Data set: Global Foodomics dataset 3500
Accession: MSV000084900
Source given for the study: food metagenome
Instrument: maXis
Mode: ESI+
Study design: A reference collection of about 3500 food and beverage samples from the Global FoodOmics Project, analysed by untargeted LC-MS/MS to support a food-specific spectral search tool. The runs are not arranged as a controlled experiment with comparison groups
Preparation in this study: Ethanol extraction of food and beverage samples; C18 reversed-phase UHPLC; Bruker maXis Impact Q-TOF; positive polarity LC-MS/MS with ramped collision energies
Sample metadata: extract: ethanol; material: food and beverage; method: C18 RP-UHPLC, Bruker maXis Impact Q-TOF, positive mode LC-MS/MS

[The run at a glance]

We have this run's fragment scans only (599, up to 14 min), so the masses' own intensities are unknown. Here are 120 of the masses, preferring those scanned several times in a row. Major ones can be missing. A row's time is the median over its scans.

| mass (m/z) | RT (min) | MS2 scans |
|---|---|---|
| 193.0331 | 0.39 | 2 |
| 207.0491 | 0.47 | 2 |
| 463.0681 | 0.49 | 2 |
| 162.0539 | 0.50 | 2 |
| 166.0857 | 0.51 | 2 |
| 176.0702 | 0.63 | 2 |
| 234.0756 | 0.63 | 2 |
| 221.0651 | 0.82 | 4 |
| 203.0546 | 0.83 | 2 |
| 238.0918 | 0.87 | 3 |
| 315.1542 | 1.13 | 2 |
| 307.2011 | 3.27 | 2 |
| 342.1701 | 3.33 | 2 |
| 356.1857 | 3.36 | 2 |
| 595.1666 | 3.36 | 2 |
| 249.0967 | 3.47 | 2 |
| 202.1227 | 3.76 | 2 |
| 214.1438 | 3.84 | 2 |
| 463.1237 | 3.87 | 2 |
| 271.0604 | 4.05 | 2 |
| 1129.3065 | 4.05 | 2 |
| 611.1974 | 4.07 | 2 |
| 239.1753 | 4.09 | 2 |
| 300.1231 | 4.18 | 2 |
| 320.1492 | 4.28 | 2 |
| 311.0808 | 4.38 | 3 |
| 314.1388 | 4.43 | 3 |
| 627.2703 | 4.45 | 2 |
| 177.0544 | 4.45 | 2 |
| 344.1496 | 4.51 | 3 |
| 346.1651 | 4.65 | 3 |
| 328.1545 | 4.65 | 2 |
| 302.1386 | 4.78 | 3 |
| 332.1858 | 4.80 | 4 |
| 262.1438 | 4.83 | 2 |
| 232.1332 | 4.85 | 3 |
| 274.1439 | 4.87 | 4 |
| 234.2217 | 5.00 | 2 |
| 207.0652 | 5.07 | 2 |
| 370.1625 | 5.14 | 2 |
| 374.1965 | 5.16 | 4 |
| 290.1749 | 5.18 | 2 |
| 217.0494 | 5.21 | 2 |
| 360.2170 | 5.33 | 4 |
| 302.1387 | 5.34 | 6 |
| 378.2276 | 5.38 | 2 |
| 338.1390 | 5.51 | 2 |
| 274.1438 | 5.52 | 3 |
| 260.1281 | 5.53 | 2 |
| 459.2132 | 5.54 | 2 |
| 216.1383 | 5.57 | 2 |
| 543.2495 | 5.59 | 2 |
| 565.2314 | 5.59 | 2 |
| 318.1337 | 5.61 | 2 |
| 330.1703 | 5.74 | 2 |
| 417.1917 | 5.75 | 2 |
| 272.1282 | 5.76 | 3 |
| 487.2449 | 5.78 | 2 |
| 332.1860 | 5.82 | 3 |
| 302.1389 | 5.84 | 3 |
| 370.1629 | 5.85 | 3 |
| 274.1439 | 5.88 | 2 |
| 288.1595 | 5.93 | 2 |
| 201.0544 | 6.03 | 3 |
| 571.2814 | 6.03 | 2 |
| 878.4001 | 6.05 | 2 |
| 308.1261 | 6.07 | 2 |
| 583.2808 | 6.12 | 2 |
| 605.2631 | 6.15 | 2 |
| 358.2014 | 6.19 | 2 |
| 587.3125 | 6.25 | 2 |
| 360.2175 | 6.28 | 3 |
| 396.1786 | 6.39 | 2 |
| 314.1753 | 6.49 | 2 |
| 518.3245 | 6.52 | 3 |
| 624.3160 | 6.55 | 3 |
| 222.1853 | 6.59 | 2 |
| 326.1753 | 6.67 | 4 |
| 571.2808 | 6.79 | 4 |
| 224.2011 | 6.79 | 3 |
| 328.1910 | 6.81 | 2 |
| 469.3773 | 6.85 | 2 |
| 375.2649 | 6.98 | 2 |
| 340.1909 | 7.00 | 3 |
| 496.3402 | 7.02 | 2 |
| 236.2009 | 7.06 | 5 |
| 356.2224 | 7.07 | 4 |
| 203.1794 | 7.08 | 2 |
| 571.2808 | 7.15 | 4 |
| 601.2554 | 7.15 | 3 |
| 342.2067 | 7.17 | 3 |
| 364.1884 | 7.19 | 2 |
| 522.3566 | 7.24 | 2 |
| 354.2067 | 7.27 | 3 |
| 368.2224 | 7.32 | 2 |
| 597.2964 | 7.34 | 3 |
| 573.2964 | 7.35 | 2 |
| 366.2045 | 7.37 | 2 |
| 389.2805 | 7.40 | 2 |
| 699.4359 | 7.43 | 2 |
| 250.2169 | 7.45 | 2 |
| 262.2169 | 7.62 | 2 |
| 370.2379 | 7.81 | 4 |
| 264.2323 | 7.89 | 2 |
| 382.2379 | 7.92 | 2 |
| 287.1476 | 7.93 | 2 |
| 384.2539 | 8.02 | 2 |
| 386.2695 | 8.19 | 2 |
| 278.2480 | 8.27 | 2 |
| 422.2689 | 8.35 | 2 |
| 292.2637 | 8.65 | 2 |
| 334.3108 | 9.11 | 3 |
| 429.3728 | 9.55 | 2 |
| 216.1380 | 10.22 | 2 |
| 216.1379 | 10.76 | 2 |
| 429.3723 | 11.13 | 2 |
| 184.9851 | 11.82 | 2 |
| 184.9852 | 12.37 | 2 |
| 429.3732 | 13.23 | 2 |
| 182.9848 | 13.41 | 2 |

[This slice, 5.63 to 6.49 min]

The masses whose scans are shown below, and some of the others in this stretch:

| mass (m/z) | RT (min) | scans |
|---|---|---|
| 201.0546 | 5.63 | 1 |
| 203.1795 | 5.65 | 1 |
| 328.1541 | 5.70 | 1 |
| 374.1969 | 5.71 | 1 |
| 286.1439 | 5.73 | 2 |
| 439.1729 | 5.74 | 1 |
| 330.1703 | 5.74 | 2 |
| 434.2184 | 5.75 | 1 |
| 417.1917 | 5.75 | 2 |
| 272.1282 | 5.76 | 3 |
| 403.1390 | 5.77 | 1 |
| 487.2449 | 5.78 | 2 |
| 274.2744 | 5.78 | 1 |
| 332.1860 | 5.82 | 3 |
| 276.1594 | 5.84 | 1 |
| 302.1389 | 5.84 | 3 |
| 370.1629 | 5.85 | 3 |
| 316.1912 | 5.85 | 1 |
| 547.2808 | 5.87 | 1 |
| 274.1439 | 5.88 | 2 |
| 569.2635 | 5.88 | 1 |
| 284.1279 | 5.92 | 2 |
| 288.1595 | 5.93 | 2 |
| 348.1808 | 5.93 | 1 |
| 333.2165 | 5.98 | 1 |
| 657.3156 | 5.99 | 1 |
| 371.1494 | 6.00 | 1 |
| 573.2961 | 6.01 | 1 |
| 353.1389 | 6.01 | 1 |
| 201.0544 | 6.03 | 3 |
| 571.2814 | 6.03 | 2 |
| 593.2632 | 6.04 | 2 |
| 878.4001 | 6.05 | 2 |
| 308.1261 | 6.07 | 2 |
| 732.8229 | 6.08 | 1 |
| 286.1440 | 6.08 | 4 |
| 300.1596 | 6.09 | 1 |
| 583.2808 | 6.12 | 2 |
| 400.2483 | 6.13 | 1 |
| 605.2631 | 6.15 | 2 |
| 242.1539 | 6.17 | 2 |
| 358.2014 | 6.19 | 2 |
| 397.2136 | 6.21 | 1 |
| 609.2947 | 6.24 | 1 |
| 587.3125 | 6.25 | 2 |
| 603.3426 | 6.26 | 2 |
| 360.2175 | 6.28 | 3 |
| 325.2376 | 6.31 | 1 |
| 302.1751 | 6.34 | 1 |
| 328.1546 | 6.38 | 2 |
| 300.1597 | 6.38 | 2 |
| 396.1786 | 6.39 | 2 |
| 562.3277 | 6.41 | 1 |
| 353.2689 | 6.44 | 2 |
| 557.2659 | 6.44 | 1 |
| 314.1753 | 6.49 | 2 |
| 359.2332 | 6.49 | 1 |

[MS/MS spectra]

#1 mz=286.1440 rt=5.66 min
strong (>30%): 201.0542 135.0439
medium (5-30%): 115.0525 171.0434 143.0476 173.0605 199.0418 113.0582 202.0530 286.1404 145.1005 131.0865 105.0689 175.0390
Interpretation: Ion formula C17H20NO3+; adduct and structure open. A better scan would help confirm this.
Peaks:
  m/z 286.1404 C17H20NO3+ precursor
  m/z 201.0542 C12H9O3+ loss of C5H11N
  m/z 175.0390 C10H7O3+
  m/z 173.0605 C11H9O2+
  m/z 171.0434 C11H7O2+
  m/z 145.1005 C11H13+
  m/z 105.0689 C8H9+

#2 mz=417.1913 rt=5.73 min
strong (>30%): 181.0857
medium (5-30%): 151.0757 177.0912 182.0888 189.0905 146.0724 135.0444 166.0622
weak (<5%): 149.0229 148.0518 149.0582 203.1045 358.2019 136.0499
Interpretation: Tentatively COc1ccc(CC2COC(=O)C2Cc2cc(OC)c(OC)c(OC)c2)cc1OC (C23H28O7, [M+H]+).
Peaks:
  m/z 189.0905 C12H13O2+
  m/z 181.0857 C10H13O3+
  m/z 177.0912 C11H13O2+
  m/z 151.0757 C9H11O2+
Possible structures for C23H28O7 [M+H]+ (probability):
  COc1ccc(CC2COC(=O)C2Cc2cc(OC)c(OC)c(OC)c2)cc1OC 52%
  not listed 48%

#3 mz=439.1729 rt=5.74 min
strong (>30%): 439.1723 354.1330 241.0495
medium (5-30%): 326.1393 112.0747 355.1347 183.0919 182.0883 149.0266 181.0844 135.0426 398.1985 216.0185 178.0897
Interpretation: Appears at about the same time as scan 2, and the two masses fit one molecule, C23H28O7, as [M+H]+ there and [M+Na]+ here. That would make the ion C23H28NaO7+.

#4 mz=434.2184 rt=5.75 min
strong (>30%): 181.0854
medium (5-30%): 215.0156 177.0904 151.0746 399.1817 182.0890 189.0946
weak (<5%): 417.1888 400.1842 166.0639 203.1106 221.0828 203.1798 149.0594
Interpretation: Elutes with scan 2, and the two masses fit one molecule, C23H28O7, as [M+H]+ there and [M+NH4]+ here. Tentatively COc1ccc(CC2COC(=O)C2Cc2cc(OC)c(OC)c(OC)c2)cc1OC (C23H28O7, [M+NH4]+). Likely class: Furanoid lignans.
Peaks:
  m/z 417.1888 C23H29O7+ loss of NH3
  m/z 181.0854 C10H13O3+
  m/z 177.0904 C11H13O2+
  m/z 151.0746 C9H11O2+
Possible structures for C23H28O7 [M+NH4]+ (probability):
  COc1ccc(CC2COC(=O)C2Cc2cc(OC)c(OC)c(OC)c2)cc1OC 57%
  not listed 43%

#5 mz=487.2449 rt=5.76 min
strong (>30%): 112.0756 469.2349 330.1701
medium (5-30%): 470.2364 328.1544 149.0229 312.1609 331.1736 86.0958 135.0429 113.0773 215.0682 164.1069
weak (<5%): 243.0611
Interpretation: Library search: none. No formula scored well. Neutral losses: H2O to 469.2349. By mass alone: 164.1069 C10H14NO+, 112.0756 C6H10NO+, 86.0958 C5H12N+.

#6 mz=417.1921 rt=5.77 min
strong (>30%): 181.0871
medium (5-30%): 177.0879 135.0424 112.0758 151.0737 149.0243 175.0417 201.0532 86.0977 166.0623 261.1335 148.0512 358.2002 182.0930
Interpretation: Ion formula probably C23H29O7+. This ion alone may not settle the call.

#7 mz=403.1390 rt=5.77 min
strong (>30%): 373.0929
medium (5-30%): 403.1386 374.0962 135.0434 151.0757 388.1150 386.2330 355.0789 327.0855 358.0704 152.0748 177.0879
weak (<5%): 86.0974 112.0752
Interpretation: C21H23O8+; most likely C21H22O8 as [M+H]+. No structure assigned.

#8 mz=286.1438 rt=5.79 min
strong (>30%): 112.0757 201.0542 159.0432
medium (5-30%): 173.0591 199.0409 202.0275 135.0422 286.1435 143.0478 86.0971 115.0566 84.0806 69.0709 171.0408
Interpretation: Tentatively Piperine, O=C(C=CC=Cc1ccc2c(c1)OCO2)N1CCCCC1 (C17H19NO3, [M+H]+).
Peaks:
  m/z 286.1435 C17H20NO3+ precursor
  m/z 201.0542 C12H9O3+ loss of C5H11N
  m/z 173.0591 C11H9O2+
  m/z 159.0432 C10H7O2+
  m/z 112.0757 C6H10NO+
  m/z 86.0971 C5H12N+
  m/z 84.0806 C5H10N+
Possible structures for C17H19NO3 [M+H]+ (probability):
  Piperine, O=C(C=CC=Cc1ccc2c(c1)OCO2)N1CCCCC1 51%
  O=C(C=CC=Cc1ccc2c(c1)COO2)N1CCCCC1 7%
  O=C(C=CC=CC1=CC2=CCOC2=CO1)N1CCCCC1 5%
  O=C(C=CC=Cc1cccc2c1OCO2)N1CCCCC1 3%
  not listed 34%

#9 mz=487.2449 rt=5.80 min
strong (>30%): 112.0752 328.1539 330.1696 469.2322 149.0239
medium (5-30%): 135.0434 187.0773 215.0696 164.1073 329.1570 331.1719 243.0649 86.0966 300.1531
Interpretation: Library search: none. No formula scored well. By mass alone: 164.1073 C10H14NO+, 112.0752 C6H10NO+, 86.0966 C5H12N+.

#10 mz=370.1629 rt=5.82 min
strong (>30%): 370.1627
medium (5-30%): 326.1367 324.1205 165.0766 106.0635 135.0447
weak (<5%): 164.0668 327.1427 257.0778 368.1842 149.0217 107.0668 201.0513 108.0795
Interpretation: Ion formula probably C19H25NNaO5+.
Peaks:
  m/z 370.1627 C19H25NNaO5+ precursor
  m/z 326.1367 C17H21NNaO4+ loss of C2H4O
  m/z 324.1205 C17H19NNaO4+ loss of C2H6O
  m/z 257.0778 C13H14NaO4+
  m/z 201.0513 C10H10NaO3+
  m/z 149.0217 C6H6NaO3+
  m/z 106.0635 C5H9NNa+

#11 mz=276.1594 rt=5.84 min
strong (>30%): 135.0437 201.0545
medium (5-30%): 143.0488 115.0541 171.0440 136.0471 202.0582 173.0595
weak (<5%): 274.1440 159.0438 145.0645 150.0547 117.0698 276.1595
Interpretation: Ion formula C16H22NO3+; adduct and structure open. Likely class: Benzodioxoles.
Peaks:
  m/z 276.1595 C16H22NO3+ precursor
  m/z 173.0595 C11H9O2+
  m/z 159.0438 C10H7O2+
  m/z 143.0488 C10H7O+
  m/z 115.0541 C9H7+

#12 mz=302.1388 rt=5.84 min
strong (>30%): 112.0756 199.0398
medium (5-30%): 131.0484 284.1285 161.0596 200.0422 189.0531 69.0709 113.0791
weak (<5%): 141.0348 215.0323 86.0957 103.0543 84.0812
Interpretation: [M+H]+ of C17H19NO4; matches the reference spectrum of O=C(C1OC1C=Cc1ccc2c(c1)OCO2)N1CCCCC1. No standard was run, so an isomer is possible.
Peaks:
  m/z 284.1285 C17H18NO3+ loss of H2O
  m/z 161.0596 C10H9O2+
  m/z 131.0484 C9H7O+
  m/z 112.0756 C6H10NO+
  m/z 103.0543 C8H7+
  m/z 86.0957 C5H12N+
  m/z 84.0812 C5H10N+ tetrahydropyridinium (piperidine type)

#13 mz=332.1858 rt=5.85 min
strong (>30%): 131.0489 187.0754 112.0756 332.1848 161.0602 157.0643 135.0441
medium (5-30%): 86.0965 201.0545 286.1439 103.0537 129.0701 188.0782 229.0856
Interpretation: Ion formula C19H26NO4+; adduct and structure open.
Peaks:
  m/z 332.1848 C19H26NO4+ precursor
  m/z 286.1439 C17H20NO3+ loss of C2H6O
  m/z 229.0856 C14H13O3+
  m/z 201.0545 C12H9O3+
  m/z 187.0754 C12H11O2+
  m/z 161.0602 C10H9O2+
  m/z 157.0643 C11H9O+
  m/z 131.0489 C9H7O+
  m/z 129.0701 C10H9+
  m/z 112.0756 C6H10NO+
  m/z 103.0537 C8H7+
  m/z 86.0965 C5H12N+

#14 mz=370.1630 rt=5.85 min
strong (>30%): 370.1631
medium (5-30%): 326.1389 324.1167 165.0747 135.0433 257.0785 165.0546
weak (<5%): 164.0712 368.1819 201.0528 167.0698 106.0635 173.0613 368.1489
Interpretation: Ion formula probably C19H25NNaO5+.
Peaks:
  m/z 370.1631 C19H25NNaO5+ precursor
  m/z 257.0785 C13H14NaO4+
  m/z 201.0528 C10H10NaO3+
  m/z 167.0698 C9H11O3+
  m/z 165.0747 C6H13O5+
  m/z 165.0546 C9H9O3+
  m/z 164.0712 C9H10NO2+
  m/z 106.0635 C5H9NNa+

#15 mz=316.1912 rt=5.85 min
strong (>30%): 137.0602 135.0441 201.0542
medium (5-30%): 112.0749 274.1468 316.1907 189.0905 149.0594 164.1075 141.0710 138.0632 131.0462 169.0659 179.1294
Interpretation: C19H26NO3+; most likely C19H25NO3 as [M+H]+. No structure assigned.
Peaks:
  m/z 316.1907 C19H26NO3+ precursor
  m/z 201.0542 C12H9O3+
  m/z 189.0905 C12H13O2+
  m/z 164.1075 C10H14NO+
  m/z 149.0594 C9H9O2+
  m/z 137.0602 C8H9O2+
  m/z 112.0749 C6H10NO+

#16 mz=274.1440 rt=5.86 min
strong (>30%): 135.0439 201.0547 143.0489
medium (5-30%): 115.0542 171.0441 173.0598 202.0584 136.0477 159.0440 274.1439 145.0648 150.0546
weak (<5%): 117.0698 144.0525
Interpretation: C16H19NO3, seen as [M+H]+. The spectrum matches Piperlonguminine, CC(C)CNC(=O)C=CC=Cc1ccc2c(c1)OCO2 (MSI level 2).
Peaks:
  m/z 274.1439 C16H20NO3+ precursor
  m/z 201.0547 C12H9O3+ loss of C4H11N
  m/z 173.0598 C11H9O2+
  m/z 171.0441 C11H7O2+
  m/z 159.0440 C10H7O2+
  m/z 150.0546 C8H8NO2+
  m/z 145.0648 C10H9O+
  m/z 143.0489 C10H7O+
  m/z 117.0698 C9H9+
  m/z 115.0542 C9H7+

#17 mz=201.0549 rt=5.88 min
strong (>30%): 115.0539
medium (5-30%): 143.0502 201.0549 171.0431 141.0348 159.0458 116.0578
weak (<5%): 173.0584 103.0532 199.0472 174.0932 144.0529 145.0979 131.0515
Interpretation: Ion formula probably C12H9O3+. May be an in-source fragment.
Peaks:
  m/z 201.0549 C12H9O3+ precursor
  m/z 171.0431 C11H7O2+ loss of CH2O
  m/z 115.0539 C9H7+ loss of C3H2O3
  m/z 103.0532 C8H7+ loss of C4H2O3

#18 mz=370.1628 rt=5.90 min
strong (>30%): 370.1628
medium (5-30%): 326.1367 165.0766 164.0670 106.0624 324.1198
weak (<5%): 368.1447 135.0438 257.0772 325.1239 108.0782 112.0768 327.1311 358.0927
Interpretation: Ion formula probably C19H25NNaO5+.
Peaks:
  m/z 370.1628 C19H25NNaO5+ precursor
  m/z 326.1367 C17H21NNaO4+ loss of C2H4O
  m/z 324.1198 C17H19NNaO4+ loss of C2H6O
  m/z 257.0772 C13H14NaO4+
  m/z 108.0782 C5H11NNa+
  m/z 106.0624 C5H9NNa+

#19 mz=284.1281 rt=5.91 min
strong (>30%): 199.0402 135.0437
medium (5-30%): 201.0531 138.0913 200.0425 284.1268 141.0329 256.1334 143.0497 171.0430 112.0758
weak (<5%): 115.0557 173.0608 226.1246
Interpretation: Ion formula C17H18NO3+; adduct and structure open. A better scan would help confirm this.

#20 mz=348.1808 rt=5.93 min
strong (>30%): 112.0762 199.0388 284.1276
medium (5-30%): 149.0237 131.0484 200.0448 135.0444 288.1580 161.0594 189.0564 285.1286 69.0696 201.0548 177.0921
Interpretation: Ion formula probably C19H26NO5+. A better scan would help confirm this.
Peaks:
  m/z 288.1580 C17H22NO3+ loss of C2H4O2
  m/z 284.1276 C17H18NO3+
  m/z 201.0548 C12H9O3+
  m/z 161.0594 C10H9O2+
  m/z 149.0237 C8H5O3+
  m/z 131.0484 C9H7O+
  m/z 69.0696 C5H9+

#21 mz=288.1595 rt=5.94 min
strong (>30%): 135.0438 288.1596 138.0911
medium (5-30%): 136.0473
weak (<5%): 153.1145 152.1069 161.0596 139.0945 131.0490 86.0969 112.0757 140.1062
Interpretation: C17H21NO3, seen as [M+H]+. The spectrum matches Piperanine, c1c(CCC=CC(=O)N2CCCCC2)ccc2c1OCO2 (MSI level 2).
Peaks:
  m/z 288.1596 C17H22NO3+ precursor
  m/z 161.0596 C10H9O2+
  m/z 152.1069 C9H14NO+
  m/z 140.1062 C8H14NO+
  m/z 138.0911 C8H12NO+
  m/z 131.0490 C9H7O+

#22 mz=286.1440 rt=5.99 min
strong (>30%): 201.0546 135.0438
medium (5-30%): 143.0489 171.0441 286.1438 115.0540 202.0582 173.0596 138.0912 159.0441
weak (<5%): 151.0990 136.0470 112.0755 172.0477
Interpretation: [M+H]+, C17H19NO3, O=C(C=CC=Cc1ccc2c(c1)OCO2)N1CCCCC1, Piperine [level 2] Stereochemistry is not determined.
Peaks:
  m/z 286.1438 C17H20NO3+ precursor
  m/z 201.0546 C12H9O3+ loss of C5H11N
  m/z 173.0596 C11H9O2+
  m/z 171.0441 C11H7O2+
  m/z 159.0441 C10H7O2+
  m/z 143.0489 C10H7O+
  m/z 115.0540 C9H7+
  m/z 112.0755 C6H10NO+

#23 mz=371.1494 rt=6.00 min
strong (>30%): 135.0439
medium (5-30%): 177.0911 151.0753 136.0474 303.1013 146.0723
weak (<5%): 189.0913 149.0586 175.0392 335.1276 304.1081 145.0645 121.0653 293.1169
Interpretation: Tentatively Kusunokinin, COc1ccc(CC2COC(=O)C2Cc2ccc3c(c2)OCO3)cc1OC (C21H22O6, [M+H]+).
Peaks:
  m/z 303.1013 C20H15O3+
  m/z 189.0913 C12H13O2+
  m/z 177.0911 C11H13O2+
  m/z 151.0753 C9H11O2+
Possible structures for C21H22O6 [M+H]+ (probability):
  Kusunokinin, COc1ccc(CC2COC(=O)C2Cc2ccc3c(c2)OCO3)cc1OC 68%
  COc1ccc(CC2COC(=O)C2Cc2cccc3c2OCO3)cc1OC 4%
  not listed 28%

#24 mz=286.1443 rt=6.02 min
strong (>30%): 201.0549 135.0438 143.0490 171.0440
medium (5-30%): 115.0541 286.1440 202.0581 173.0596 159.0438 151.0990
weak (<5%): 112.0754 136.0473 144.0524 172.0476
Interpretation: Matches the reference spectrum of Piperine. Formula C17H19NO3, ion [M+H]+, structure O=C(C=CC=Cc1ccc2c(c1)OCO2)N1CCCCC1.
Peaks:
  m/z 286.1440 C17H20NO3+ precursor
  m/z 201.0549 C12H9O3+ loss of C5H11N
  m/z 173.0596 C11H9O2+
  m/z 171.0440 C11H7O2+
  m/z 159.0438 C10H7O2+
  m/z 143.0490 C10H7O+
  m/z 115.0541 C9H7+
  m/z 112.0754 C6H10NO+

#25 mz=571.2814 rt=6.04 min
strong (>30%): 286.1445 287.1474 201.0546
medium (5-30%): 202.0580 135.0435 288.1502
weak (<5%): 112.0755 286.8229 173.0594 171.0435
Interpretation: Ion formula C34H39N2O6+; adduct and structure open.
Peaks:
  m/z 286.1445 C17H20NO3+
  m/z 201.0546 C12H9O3+

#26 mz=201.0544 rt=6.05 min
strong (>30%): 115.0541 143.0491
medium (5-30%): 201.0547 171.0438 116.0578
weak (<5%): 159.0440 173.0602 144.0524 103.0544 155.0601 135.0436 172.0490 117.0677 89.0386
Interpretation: Ion formula C12H9O3+; adduct and structure open.
Peaks:
  m/z 201.0547 C12H9O3+ precursor
  m/z 171.0438 C11H7O2+ loss of CH2O
  m/z 159.0440 C10H7O2+ loss of C2H2O
  m/z 143.0491 C10H7O+ loss of C2H2O2
  m/z 115.0541 C9H7+ loss of C3H2O3

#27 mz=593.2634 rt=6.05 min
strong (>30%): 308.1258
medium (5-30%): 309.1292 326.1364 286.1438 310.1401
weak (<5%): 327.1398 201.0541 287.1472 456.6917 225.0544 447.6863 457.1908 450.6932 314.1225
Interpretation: Ion formula C34H38N2NaO6+; adduct and structure open.
Peaks:
  m/z 326.1364 C17H21NNaO4+
  m/z 310.1401 C17H21NNaO3+
  m/z 308.1258 C17H19NNaO3+
  m/z 286.1438 C17H20NO3+

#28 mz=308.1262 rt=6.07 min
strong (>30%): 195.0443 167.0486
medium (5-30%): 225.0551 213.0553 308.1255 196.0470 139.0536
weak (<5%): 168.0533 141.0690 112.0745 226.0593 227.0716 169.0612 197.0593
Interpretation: [M+Na]+ of C17H19NO3, probably Piperine, O=C(C=CC=Cc1ccc2c(c1)OCO2)N1CCCCC1. This ion alone may not settle the call.
Peaks:
  m/z 308.1255 C17H19NNaO3+ precursor
  m/z 225.0551 C14H9O3+
  m/z 213.0553 C13H9O3+ loss of C4H10NNa
  m/z 195.0443 C13H7O2+
  m/z 167.0486 C12H7O+
  m/z 139.0536 C11H7+

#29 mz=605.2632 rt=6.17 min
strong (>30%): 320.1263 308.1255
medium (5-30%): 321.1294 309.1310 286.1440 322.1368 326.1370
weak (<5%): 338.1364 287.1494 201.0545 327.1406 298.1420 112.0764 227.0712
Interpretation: C35H38N2NaO6+; most likely C35H38N2O6 as [M+Na]+. No structure assigned. This ion alone may not settle the call.
Peaks:
  m/z 326.1370 C17H21NNaO4+
  m/z 320.1263 C18H19NNaO3+
  m/z 308.1255 C17H19NNaO3+
  m/z 286.1440 C17H20NO3+

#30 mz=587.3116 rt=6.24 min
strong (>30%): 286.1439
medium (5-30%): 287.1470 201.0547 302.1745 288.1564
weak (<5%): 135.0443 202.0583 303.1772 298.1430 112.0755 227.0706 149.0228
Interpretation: Ion formula probably C35H43N2O6+.
Peaks:
  m/z 302.1745 C18H24NO3+
  m/z 286.1439 C17H20NO3+
  m/z 201.0547 C12H9O3+

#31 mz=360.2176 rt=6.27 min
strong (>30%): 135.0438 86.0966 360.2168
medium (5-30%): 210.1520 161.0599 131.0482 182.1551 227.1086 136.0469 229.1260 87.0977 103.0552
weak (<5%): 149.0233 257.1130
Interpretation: Ion formula probably C21H30NO4+. A better scan would help confirm this.
Peaks:
  m/z 360.2168 C21H30NO4+ precursor
  m/z 161.0599 C10H9O2+
  m/z 149.0233 C8H5O3+
  m/z 131.0482 C9H7O+
  m/z 86.0966 C5H12N+

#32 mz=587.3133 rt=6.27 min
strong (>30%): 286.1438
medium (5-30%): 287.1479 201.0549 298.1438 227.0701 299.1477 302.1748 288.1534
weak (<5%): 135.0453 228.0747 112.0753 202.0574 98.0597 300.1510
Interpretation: Ion formula probably C35H43N2O6+.
Peaks:
  m/z 302.1748 C18H24NO3+
  m/z 299.1477 C15H23O6+
  m/z 298.1438 C18H20NO3+
  m/z 286.1438 C17H20NO3+
  m/z 227.0701 C14H11O3+
  m/z 201.0549 C12H9O3+

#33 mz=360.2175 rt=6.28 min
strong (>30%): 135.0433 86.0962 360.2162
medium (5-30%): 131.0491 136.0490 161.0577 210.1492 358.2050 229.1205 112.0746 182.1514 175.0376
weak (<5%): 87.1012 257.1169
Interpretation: Ion formula probably C21H30NO4+. A better scan would help confirm this.
Peaks:
  m/z 360.2162 C21H30NO4+ precursor
  m/z 257.1169 C16H17O3+
  m/z 210.1492 C12H20NO2+
  m/z 131.0491 C9H7O+
  m/z 112.0746 C6H10NO+
  m/z 86.0962 C5H12N+

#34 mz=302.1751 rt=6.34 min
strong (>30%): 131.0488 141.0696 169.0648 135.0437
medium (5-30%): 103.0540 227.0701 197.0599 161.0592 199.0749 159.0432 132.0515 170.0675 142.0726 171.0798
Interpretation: Ion formula probably C18H24NO3+.
Peaks:
  m/z 199.0749 C13H11O2+
  m/z 171.0798 C12H11O+
  m/z 169.0648 C12H9O+
  m/z 161.0592 C10H9O2+
  m/z 159.0432 C10H7O2+
  m/z 141.0696 C11H9+
  m/z 131.0488 C9H7O+
  m/z 103.0540 C8H7+

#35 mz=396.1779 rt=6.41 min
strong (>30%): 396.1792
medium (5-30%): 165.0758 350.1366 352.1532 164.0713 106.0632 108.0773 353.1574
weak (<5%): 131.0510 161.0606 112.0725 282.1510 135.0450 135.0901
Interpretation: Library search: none. No formula scored well. Neutral losses: C2H6O to 350.1366. By mass alone: 165.0758 C6H13O5+.

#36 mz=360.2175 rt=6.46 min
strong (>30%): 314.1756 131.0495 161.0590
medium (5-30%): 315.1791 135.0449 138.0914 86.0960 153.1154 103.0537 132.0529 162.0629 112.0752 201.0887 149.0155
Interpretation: Ion formula probably C21H30NO4+.
Peaks:
  m/z 314.1756 C19H24NO3+ loss of C2H6O
  m/z 161.0590 C10H9O2+
  m/z 138.0914 C8H12NO+
  m/z 131.0495 C9H7O+
  m/z 112.0752 C6H10NO+
  m/z 103.0537 C8H7+
  m/z 86.0960 C5H12N+

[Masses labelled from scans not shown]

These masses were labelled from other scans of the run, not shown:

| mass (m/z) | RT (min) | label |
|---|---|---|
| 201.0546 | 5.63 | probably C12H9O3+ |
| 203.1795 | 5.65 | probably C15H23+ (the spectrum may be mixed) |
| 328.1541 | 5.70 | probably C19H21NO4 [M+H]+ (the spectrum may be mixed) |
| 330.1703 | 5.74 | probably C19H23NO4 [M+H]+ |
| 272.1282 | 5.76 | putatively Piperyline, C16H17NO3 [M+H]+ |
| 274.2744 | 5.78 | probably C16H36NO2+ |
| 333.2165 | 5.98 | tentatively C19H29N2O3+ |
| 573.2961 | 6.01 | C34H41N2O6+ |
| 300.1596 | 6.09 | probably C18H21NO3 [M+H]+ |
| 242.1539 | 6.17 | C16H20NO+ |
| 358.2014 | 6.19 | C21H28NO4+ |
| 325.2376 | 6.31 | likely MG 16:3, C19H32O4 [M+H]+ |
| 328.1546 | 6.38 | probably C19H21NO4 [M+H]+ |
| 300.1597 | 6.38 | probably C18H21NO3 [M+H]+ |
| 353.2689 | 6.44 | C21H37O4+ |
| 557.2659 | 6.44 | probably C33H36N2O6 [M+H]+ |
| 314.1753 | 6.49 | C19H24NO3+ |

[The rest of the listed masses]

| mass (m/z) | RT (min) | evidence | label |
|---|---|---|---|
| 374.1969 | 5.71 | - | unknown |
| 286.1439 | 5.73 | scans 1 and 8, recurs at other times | tentatively Piperine, C17H19NO3 [M+H]+ (perhaps background, or a peak's tail) |
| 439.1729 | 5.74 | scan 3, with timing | probably [M+Na]+ of the molecule that gives 417.1917 (C23H28O7) |
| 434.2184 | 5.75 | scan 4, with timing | probably [M+NH4]+ of the molecule that gives 417.1917 (C23H28O7) |
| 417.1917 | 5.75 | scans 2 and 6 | tentatively COc1ccc(CC2COC(=O)C2Cc2cc(OC)c(OC)c(OC)c2)cc1OC, C23H28O7 [M+H]+ |
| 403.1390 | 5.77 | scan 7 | probably C21H22O8 [M+H]+ |
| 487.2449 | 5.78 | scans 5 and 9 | unknown |
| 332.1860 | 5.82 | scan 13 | C19H26NO4+ |
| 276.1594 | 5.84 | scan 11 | C16H22NO3+ |
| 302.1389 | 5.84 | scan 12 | putatively O=C(C1OC1C=Cc1ccc2c(c1)OCO2)N1CCCCC1, C17H19NO4 [M+H]+ |
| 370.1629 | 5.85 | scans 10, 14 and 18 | tentatively C19H25NNaO5+ |
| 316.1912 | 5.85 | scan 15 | probably C19H25NO3 [M+H]+ |
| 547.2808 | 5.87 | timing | probably [2M+H]+ of the molecule that gives 274.1439 (putatively Piperlonguminine) |
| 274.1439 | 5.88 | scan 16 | putatively Piperlonguminine, C16H19NO3 [M+H]+ |
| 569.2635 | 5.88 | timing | probably [2M+Na]+ of the molecule that gives 274.1439 (putatively Piperlonguminine) |
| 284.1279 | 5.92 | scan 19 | probably C17H18NO3+ |
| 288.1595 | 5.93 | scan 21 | putatively Piperanine, C17H21NO3 [M+H]+ |
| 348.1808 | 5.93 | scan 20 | tentatively C19H26NO5+ |
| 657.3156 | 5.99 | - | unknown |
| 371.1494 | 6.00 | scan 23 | tentatively Kusunokinin, C21H22O6 [M+H]+ |
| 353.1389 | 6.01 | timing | probably [M+H-H2O]+ of the molecule that gives 371.1494 (tentatively Kusunokinin) |
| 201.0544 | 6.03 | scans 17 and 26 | tentatively C12H9O3+ |
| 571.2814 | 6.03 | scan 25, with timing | probably [2M+H]+ of the molecule that gives 308.1261 (likely Piperine) |
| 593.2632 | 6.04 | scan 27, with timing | probably [2M+Na]+ of the molecule that gives 308.1261 (likely Piperine) |
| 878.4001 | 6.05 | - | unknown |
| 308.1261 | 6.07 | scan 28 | likely Piperine, C17H19NO3 [M+Na]+ |
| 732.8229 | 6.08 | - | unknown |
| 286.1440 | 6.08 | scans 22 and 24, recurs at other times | putatively Piperine, C17H19NO3 [M+H]+ (perhaps background, or a peak's tail) |
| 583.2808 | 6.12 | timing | probably [M+H]+ of the molecule that gives 605.2631 (C35H38N2O6) |
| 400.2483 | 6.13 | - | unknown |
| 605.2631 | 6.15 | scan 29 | probably C35H38N2O6 [M+Na]+ |
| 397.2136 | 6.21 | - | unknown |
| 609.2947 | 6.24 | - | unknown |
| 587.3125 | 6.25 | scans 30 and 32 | tentatively C35H43N2O6+ |
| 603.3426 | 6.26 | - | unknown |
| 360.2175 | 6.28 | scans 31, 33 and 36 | tentatively C21H30NO4+ |
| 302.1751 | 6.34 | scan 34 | tentatively C18H24NO3+ |
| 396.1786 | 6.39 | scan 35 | unknown |
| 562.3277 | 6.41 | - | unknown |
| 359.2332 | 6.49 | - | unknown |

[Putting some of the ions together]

- At 5.75 min, 3 masses probably come from one molecule, tentatively COc1ccc(CC2COC(=O)C2Cc2cc(OC)c(OC)c(OC)c2)cc1OC (C23H28O7): 417.1917 [M+H]+, 439.1729 [M+Na]+ and 434.2184 [M+NH4]+.
- At 5.88 min, 3 masses probably come from one molecule, putatively Piperlonguminine (C16H19NO3): 274.1439 [M+H]+, 547.2808 [2M+H]+ and 569.2635 [2M+Na]+.
- At 6.00 min, 2 masses probably come from one molecule, tentatively Kusunokinin (C21H22O6): 371.1494 [M+H]+ and 353.1389 [M+H-H2O]+.
- At 6.07 min, 3 masses probably come from one molecule, likely Piperine (C17H19NO3): 308.1261 [M+Na]+, 571.2814 [2M+H]+ and 593.2632 [2M+Na]+.
- At 6.15 min, 2 masses probably come from one molecule, C35H38N2O6: 605.2631 [M+Na]+ and 583.2808 [M+H]+.